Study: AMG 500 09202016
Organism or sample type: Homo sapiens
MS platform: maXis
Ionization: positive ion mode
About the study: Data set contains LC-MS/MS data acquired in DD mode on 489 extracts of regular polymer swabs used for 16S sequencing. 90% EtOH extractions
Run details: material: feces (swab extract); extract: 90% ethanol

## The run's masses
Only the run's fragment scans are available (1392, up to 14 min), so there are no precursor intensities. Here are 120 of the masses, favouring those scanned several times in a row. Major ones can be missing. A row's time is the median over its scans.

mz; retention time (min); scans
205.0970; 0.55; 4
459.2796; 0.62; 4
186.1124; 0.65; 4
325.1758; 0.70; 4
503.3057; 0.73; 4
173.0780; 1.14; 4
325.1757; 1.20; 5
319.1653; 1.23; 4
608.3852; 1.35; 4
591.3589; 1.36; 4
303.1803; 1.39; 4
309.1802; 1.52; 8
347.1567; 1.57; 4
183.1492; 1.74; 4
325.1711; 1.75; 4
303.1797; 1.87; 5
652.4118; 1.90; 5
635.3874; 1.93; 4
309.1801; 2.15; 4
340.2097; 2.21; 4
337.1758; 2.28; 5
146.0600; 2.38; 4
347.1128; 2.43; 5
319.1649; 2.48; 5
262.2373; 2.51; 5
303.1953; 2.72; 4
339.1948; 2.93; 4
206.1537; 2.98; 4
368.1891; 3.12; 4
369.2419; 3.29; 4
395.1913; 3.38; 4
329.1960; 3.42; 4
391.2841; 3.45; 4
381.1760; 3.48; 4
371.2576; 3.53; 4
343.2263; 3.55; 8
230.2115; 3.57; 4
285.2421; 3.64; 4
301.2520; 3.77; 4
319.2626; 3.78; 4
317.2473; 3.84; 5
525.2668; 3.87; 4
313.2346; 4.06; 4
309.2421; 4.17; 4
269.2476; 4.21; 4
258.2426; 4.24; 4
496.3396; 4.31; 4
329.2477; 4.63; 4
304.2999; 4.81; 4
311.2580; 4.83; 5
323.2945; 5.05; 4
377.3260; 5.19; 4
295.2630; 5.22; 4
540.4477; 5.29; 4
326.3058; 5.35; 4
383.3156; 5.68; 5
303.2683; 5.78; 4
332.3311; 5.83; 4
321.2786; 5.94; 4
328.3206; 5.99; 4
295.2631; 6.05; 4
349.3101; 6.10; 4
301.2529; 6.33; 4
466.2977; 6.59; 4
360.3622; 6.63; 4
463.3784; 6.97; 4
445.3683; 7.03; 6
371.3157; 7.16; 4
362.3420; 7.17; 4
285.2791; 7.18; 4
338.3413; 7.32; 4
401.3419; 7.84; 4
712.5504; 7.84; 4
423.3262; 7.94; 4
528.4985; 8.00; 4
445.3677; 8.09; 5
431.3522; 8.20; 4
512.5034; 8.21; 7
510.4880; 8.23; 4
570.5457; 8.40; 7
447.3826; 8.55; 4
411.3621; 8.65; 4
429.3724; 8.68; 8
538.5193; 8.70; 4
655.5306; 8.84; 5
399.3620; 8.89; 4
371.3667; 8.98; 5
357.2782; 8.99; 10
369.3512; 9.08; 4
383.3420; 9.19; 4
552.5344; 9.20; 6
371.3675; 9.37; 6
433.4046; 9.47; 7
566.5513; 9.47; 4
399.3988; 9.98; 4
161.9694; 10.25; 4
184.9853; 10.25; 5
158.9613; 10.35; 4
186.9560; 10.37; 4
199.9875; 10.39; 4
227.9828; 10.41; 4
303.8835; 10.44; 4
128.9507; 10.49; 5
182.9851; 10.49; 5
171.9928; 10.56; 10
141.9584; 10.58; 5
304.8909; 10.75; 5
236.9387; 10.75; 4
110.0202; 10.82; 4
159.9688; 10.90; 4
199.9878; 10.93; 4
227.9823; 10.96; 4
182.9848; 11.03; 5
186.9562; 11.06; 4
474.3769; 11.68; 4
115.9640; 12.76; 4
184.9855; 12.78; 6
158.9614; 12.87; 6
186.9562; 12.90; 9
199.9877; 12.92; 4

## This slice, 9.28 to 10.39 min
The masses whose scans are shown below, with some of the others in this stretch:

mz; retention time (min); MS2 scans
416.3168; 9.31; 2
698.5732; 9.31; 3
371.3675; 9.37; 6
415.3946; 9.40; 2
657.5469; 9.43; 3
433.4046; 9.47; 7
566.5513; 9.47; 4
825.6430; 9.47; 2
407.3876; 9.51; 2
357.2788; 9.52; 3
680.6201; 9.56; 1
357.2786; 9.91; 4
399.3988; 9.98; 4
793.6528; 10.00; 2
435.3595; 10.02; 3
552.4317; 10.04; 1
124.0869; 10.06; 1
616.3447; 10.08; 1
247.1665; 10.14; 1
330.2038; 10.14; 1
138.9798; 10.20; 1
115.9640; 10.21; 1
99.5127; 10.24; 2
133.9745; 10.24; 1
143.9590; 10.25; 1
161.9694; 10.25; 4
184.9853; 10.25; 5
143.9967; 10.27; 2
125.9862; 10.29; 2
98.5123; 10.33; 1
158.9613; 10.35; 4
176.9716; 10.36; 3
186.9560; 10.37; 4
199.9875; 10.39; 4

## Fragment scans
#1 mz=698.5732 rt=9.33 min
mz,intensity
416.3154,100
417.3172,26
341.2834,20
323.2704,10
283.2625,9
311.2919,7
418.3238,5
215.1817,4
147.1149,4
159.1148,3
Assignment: Best ion formula, uncertain: C44H76NO5+. A better scan would help confirm this. Confidence 0.75.
Peak formulas, by exact mass: 283.2625 C18H35O2+; 341.2834 C24H37O+; 416.3154 C26H42NO3+
Possible structures for C44H77NO6 [M+H-H2O]+ (probability): 22% CCCCCCCCCCCCCCCCCC(=O)OC1CCC2(C)C(CCC3C2CC(O)C2(C)C(C(C)CCC(=O)NCC(=O)O)CCC32)C1; 78% not listed

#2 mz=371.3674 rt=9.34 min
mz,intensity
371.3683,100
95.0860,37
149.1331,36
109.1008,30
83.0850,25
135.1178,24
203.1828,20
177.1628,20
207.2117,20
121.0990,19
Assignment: The ion is C27H47+. Confidence 1.00. Class: Steroids and steroid derivatives.
Peak formulas, by exact mass: 83.0850 C6H11+; 95.0860 C7H11+; 109.1008 C8H13+; 149.1331 C11H17+; 177.1628 C13H21+; 371.3683 C27H47+ (precursor)

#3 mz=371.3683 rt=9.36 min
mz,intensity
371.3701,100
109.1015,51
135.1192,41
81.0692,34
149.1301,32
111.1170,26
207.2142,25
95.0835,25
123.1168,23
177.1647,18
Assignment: By mass alone: 123.1168 C9H15+, 111.1170 C8H15+, 109.1015 C8H13+, 81.0692 C6H9+.

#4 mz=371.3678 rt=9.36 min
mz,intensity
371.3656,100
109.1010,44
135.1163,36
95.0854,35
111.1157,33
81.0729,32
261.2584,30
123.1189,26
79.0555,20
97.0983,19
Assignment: Best ion formula, uncertain: C27H47+.

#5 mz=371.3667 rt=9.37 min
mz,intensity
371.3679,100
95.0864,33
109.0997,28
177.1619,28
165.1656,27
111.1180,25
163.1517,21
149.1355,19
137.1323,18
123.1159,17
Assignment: The ion is C27H47+.

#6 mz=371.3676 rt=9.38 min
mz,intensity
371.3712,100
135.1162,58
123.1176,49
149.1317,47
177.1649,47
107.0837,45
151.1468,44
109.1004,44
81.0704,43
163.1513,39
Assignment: By mass alone: 149.1317 C11H17+, 135.1162 C10H15+, 109.1004 C8H13+, 81.0704 C6H9+.

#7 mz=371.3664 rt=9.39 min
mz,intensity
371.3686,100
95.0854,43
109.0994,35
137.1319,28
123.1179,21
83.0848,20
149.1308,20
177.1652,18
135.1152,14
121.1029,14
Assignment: The ion is C27H47+. A better scan would help confirm this.

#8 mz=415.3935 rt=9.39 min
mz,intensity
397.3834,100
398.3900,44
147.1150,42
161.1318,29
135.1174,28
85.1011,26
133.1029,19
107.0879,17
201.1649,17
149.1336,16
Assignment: The ion is C29H51O+. Confidence 0.99. Class: Steroids and steroid derivatives.
Peak formulas, by exact mass: 85.1011 C6H13+; 135.1174 C10H15+; 161.1318 C12H17+; 397.3834 C29H49+; 398.3900 C29H50+•
Possible structures for C29H50O [M+H]+ (probability): 11% CC(C)CCCCCC(C)C1CCC2C3CC=C4CC(O)CCC4(C)C3CCC12C; 7% CCCC(C)CCCC(C)C1CCC2C3CC=C4CC(O)CCC4(C)C3CCC12C; 7% CCC(C)(CC)CCC(C)C1CCC2C3CC=C4CC(O)CCC4(C)C3CCC12C; 75% not listed

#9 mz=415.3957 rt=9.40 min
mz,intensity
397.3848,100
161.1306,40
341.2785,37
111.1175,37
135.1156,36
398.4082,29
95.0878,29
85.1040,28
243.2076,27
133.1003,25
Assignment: Losses from the precursor: H2O to 397.3848.

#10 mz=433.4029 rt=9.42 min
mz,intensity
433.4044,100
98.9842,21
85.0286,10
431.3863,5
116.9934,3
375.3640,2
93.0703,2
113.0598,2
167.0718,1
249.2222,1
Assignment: The ion is C29H53O2+. A better scan would help confirm this.

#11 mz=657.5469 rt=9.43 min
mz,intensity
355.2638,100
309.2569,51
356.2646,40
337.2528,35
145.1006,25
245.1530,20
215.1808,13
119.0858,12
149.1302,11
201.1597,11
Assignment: Ion C42H73O5+, likely [M+H]+ of C42H72O5; structure open. Confidence 0.83.
Peak formulas, by exact mass: 119.0858 C9H11+; 145.1006 C11H13+; 245.1530 C16H21O2+; 309.2569 C23H33+; 337.2528 C24H33O+; 355.2638 C24H35O2+
Possible structures for C42H72O5 [M+H]+ (probability): 15% CCCCCCCCCCCCCCCCCC(=O)OC1CCC2(C)C(CCC3C2CC(=O)C2(C)C(C(C)CCC(=O)O)CCC32)C1 (in silico); 3% CCCCCCC(O)CC=CCCCCCCCCOC(=O)CCC(C)C1CCC2C3CCC4CC(O)CCC4(C)C3CC(=O)C12C (in silico); 82% not listed

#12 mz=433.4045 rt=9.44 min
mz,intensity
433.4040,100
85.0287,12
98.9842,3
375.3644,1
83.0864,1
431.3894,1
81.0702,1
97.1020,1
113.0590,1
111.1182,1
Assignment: Ion C29H53O2+, likely [M+H]+ of C29H52O2; structure open. Confidence 0.83.
Peak formulas, by exact mass: 81.0702 C6H9+; 85.0287 C4H5O2+; 97.1020 C7H13+; 113.0590 C6H9O2+; 433.4040 C29H53O2+ (precursor)
Possible structures for C29H52O2 [M+H]+ (probability): 18% 6-methyl-2-tricos-14-enyl-2,3-dihydropyran-4-one, CCCCCCCCC=CCCCCCCCCCCCCCC1CC(=O)C=C(C)O1; 82% not listed

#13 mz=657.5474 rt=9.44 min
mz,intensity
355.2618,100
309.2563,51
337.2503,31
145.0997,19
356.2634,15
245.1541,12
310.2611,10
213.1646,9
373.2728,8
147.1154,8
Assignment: Unassigned.

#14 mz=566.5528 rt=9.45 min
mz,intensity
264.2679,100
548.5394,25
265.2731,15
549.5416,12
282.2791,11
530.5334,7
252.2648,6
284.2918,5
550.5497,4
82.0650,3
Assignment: Level 3: Cer 18:1;O2/18:0 | C36H71NO3 | [M+H]+.
Peak formulas, by exact mass: 264.2679 C18H34N+; 282.2791 C18H36NO+; 548.5394 C36H70NO2+

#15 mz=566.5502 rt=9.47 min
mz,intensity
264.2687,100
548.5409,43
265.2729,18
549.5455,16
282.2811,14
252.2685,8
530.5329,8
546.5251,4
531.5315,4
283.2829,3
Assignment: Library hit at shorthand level: Cer 18:1;O2/18:0 | C36H71NO3 | [M+H]+. Class: ceramide.
Peak formulas, by exact mass: 252.2685 C17H34N+; 264.2687 C18H34N+; 548.5409 C36H70NO2+

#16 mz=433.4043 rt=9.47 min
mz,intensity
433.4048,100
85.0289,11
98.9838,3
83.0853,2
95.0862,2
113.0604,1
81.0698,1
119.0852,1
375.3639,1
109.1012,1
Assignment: Ion C29H53O2+, likely [M+H]+ of C29H52O2; structure open. Confidence 0.82.
Peak formulas, by exact mass: 81.0698 C6H9+; 83.0853 C6H11+; 85.0289 C4H5O2+; 95.0862 C7H11+; 109.1012 C8H13+; 113.0604 C6H9O2+; 119.0852 C9H11+; 433.4048 C29H53O2+ (precursor)
Possible structures for C29H52O2 [M+H]+ (probability): 18% 6-methyl-2-tricos-14-enyl-2,3-dihydropyran-4-one, CCCCCCCCC=CCCCCCCCCCCCCCC1CC(=O)C=C(C)O1; 82% not listed

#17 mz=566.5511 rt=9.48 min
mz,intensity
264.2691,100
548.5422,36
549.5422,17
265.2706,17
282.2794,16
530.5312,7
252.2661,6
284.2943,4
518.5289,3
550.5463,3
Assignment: ceramide; Cer 18:1;O2/18:0; C36H71NO3; [M+H]+. Double-bond positions are not determined.
Peak formulas, by exact mass: 264.2691 C18H34N+; 282.2794 C18H36NO+; 284.2943 C18H38NO+

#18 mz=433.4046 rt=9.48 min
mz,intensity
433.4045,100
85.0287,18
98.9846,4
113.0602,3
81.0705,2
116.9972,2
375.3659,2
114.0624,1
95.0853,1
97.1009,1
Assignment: Best ion formula, uncertain: C29H53O2+. A better scan would help confirm this. Confidence 0.73.
Peak formulas, by exact mass: 81.0705 C6H9+; 85.0287 C4H5O2+; 95.0853 C7H11+; 97.1009 C7H13+; 113.0602 C6H9O2+; 433.4045 C29H53O2+ (precursor)

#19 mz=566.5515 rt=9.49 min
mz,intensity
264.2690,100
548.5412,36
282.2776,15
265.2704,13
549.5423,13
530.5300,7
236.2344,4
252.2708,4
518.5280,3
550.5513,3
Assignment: ceramide; Cer 18:1;O2/18:0; C36H71NO3; [M+H]+. Double-bond positions are not determined.
Peak formulas, by exact mass: 264.2690 C18H34N+; 282.2776 C18H36NO+; 530.5300 C36H68NO+; 548.5412 C36H70NO2+

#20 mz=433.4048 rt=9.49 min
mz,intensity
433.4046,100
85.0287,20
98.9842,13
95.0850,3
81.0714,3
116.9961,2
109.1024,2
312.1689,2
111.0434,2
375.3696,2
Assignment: Ion C29H53O2+, likely [M+H]+ of C29H52O2; structure open. A better scan would help confirm this. Confidence 0.78.
Peak formulas, by exact mass: 85.0287 C4H5O2+; 95.0850 C7H11+; 111.0434 C6H7O2+; 433.4046 C29H53O2+ (precursor)
Possible structures for C29H52O2 [M+H]+ (probability): 14% 6-methyl-2-tricos-14-enyl-2,3-dihydropyran-4-one, CCCCCCCCC=CCCCCCCCCCCCCCC1CC(=O)C=C(C)O1; 86% not listed

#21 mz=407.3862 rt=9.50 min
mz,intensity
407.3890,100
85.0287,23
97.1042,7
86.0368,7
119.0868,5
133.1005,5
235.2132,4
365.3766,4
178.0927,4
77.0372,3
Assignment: Losses from the precursor: C2H2O to 365.3766. By mass alone: 133.1005 C10H13+, 85.0287 C4H5O2+.

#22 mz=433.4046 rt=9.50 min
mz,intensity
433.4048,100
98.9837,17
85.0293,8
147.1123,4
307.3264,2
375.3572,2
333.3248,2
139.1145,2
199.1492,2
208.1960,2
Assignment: Best ion formula, uncertain: C29H53O2+. A better scan would help confirm this.

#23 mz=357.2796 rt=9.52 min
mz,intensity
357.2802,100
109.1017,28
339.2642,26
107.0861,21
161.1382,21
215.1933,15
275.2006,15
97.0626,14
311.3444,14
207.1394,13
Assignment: The ion is C24H37O2+. A better scan would help confirm this.

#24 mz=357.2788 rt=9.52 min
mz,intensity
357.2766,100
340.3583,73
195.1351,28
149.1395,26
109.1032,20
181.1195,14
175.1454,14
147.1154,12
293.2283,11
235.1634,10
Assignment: The ion is C24H37O2+. A better scan would help confirm this. Much of the strong signal is not assigned to this ion.

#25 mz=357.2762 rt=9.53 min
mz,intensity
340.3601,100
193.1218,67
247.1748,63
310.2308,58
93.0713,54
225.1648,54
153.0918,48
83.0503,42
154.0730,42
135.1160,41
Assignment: By mass alone: 135.1160 C10H15+.

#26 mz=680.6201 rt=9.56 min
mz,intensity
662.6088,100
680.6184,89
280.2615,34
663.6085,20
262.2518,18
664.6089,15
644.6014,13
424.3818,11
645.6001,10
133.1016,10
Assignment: Losses from the precursor: H2O to 662.6088. By mass alone: 133.1016 C10H13+.

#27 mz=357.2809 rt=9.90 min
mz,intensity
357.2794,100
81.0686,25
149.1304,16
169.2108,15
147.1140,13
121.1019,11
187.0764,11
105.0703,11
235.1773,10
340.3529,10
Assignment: By mass alone: 105.0703 C8H9+.

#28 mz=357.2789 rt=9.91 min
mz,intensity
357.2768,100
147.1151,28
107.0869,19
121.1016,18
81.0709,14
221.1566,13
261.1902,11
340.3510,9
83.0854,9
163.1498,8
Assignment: The ion is C24H37O2+.

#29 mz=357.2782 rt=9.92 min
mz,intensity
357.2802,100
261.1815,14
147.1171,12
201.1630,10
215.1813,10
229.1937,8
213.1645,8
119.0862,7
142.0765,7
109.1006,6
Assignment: The ion is C24H37O2+.

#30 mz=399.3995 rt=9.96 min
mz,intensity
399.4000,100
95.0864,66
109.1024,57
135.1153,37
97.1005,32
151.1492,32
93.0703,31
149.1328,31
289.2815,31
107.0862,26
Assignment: The ion is C29H51+. A better scan would help confirm this.

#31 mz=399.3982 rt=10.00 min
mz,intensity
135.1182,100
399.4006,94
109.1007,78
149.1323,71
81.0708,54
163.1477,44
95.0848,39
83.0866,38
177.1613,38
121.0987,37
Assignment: By mass alone: 163.1477 C12H19+, 149.1323 C11H17+, 109.1007 C8H13+, 95.0848 C7H11+.

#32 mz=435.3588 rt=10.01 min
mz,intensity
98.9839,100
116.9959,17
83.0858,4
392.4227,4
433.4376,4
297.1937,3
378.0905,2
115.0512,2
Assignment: Tentatively Tris(2-ethylhexyl)phosphate, CCCCC(CC)COP(=O)(OCC(CC)CCCC)OCC(CC)CCCC (C24H51O4P, [M+H]+). Confidence 0.52. Class: Organic phosphoric acids and derivatives. A better scan would help confirm this.
Peak formulas, by exact mass: 98.9839 H4O4P+
Possible structures for C24H51O4P [M+H]+ (probability): 52% Tris(2-ethylhexyl)phosphate, CCCCC(CC)COP(=O)(OCC(CC)CCCC)OCC(CC)CCCC; 12% trioctyl phosphate, CCCCCCCCOP(=O)(OCCCCCCCC)OCCCCCCCC; 5% tris(6-methylheptan-2-yl) phosphate, CC(C)CCCC(C)OP(=O)(OC(C)CCCC(C)C)OC(C)CCCC(C)C; 4% trioctan-4-yl phosphate, CCCCC(CCC)OP(=O)(OC(CCC)CCCC)OC(CCC)CCCC; 4% tris(5-methylheptyl) phosphate, CCC(C)CCCCOP(=O)(OCCCCC(C)CC)OCCCCC(C)CC; 23% not listed

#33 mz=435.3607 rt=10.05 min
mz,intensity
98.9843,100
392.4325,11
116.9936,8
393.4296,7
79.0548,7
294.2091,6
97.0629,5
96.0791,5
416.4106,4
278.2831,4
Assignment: Tentatively Tris(2-ethylhexyl)phosphate, CCCCC(CC)COP(=O)(OCC(CC)CCCC)OCC(CC)CCCC (C24H51O4P, [M+H]+). Confidence 0.50. Class: Organic phosphoric acids and derivatives. A better scan would help confirm this.
Peak formulas, by exact mass: 79.0548 C6H7+; 98.9843 H4O4P+
Possible structures for C24H51O4P [M+H]+ (probability): 50% Tris(2-ethylhexyl)phosphate, CCCCC(CC)COP(=O)(OCC(CC)CCCC)OCC(CC)CCCC; 11% trioctyl phosphate, CCCCCCCCOP(=O)(OCCCCCCCC)OCCCCCCCC; 5% tris(6-methylheptan-2-yl) phosphate, CC(C)CCCC(C)OP(=O)(OC(C)CCCC(C)C)OC(C)CCCC(C)C; 3% trioctan-4-yl phosphate, CCCCC(CCC)OP(=O)(OC(CCC)CCCC)OC(CCC)CCCC; 3% tris(5-methylheptyl) phosphate, CCC(C)CCCCOP(=O)(OCCCCC(C)CC)OCCCCC(C)CC; 28% not listed

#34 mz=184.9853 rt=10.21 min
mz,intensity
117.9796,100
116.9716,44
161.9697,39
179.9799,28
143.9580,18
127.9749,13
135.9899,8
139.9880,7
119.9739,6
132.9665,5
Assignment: Reads as inorganic or metal-containing ion. Confidence 0.80.

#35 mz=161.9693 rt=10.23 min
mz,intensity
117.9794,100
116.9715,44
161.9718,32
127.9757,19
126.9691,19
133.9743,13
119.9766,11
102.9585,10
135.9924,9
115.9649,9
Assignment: Reads as inorganic or metal-containing ion. Confidence 0.80.

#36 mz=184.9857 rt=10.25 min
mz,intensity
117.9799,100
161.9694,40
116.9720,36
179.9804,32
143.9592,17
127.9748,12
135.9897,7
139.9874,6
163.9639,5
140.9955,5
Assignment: Reads as inorganic or metal-containing ion. Confidence 0.80.

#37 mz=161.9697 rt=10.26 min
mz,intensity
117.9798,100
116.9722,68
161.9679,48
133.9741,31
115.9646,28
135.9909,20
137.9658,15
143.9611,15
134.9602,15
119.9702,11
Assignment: Reads as inorganic or metal-containing ion. Confidence 0.80.

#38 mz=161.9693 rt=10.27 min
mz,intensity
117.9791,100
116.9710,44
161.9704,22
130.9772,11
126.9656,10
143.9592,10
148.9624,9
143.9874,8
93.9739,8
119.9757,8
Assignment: Reads as inorganic or metal-containing ion. Confidence 0.80.

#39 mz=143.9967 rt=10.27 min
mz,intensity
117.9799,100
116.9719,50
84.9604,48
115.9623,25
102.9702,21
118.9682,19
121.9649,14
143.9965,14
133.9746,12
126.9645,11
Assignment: Reads as inorganic or metal-containing ion. Confidence 0.80.

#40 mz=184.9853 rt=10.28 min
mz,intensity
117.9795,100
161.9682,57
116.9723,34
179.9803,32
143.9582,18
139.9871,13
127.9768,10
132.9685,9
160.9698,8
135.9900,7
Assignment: Reads as inorganic or metal-containing ion. Confidence 0.80.

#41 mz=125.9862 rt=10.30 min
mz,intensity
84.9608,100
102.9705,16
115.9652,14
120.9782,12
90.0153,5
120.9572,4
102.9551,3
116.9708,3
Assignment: Reads as inorganic or metal-containing ion. Confidence 0.80.

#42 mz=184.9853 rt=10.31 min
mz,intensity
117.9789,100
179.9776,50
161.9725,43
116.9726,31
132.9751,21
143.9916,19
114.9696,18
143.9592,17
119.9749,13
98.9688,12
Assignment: Reads as inorganic or metal-containing ion. Confidence 0.65.

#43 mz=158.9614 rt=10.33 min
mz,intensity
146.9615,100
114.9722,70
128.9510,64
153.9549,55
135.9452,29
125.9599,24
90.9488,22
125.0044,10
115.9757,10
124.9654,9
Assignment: Reads as salt cluster ion. Confidence 0.80.

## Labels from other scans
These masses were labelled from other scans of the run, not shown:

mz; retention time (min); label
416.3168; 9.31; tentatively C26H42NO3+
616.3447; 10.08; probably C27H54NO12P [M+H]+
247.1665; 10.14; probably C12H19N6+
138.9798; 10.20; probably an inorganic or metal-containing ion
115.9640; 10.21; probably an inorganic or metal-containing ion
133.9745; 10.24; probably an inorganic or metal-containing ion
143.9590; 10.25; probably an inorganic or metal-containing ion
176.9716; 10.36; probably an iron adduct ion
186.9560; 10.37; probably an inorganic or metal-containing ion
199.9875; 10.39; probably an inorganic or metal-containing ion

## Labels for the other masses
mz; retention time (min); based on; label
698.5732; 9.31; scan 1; tentatively C44H76NO5+
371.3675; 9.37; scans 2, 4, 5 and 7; C27H47+
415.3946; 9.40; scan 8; C29H51O+
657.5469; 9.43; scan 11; probably C42H72O5 [M+H]+
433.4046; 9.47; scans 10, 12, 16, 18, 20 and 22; probably C29H52O2 [M+H]+
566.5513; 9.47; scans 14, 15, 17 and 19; Cer 18:1;O2/18:0, C36H71NO3 [M+H]+
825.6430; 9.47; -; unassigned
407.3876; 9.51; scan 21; unassigned
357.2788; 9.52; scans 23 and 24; probably C24H37O2+
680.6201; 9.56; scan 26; unassigned
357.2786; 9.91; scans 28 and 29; probably C24H37O2+
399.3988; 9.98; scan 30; probably C29H51+
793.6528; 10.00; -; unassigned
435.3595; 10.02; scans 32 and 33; tentatively Tris(2-ethylhexyl)phosphate, C24H51O4P [M+H]+, usually a lab contaminant
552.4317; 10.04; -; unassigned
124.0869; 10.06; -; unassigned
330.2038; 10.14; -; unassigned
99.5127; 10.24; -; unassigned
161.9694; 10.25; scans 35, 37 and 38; probably an inorganic or metal-containing ion
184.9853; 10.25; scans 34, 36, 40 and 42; probably an inorganic or metal-containing ion
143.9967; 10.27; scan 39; probably an inorganic or metal-containing ion
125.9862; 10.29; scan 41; probably an inorganic or metal-containing ion
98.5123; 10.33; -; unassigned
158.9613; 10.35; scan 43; probably a salt cluster ion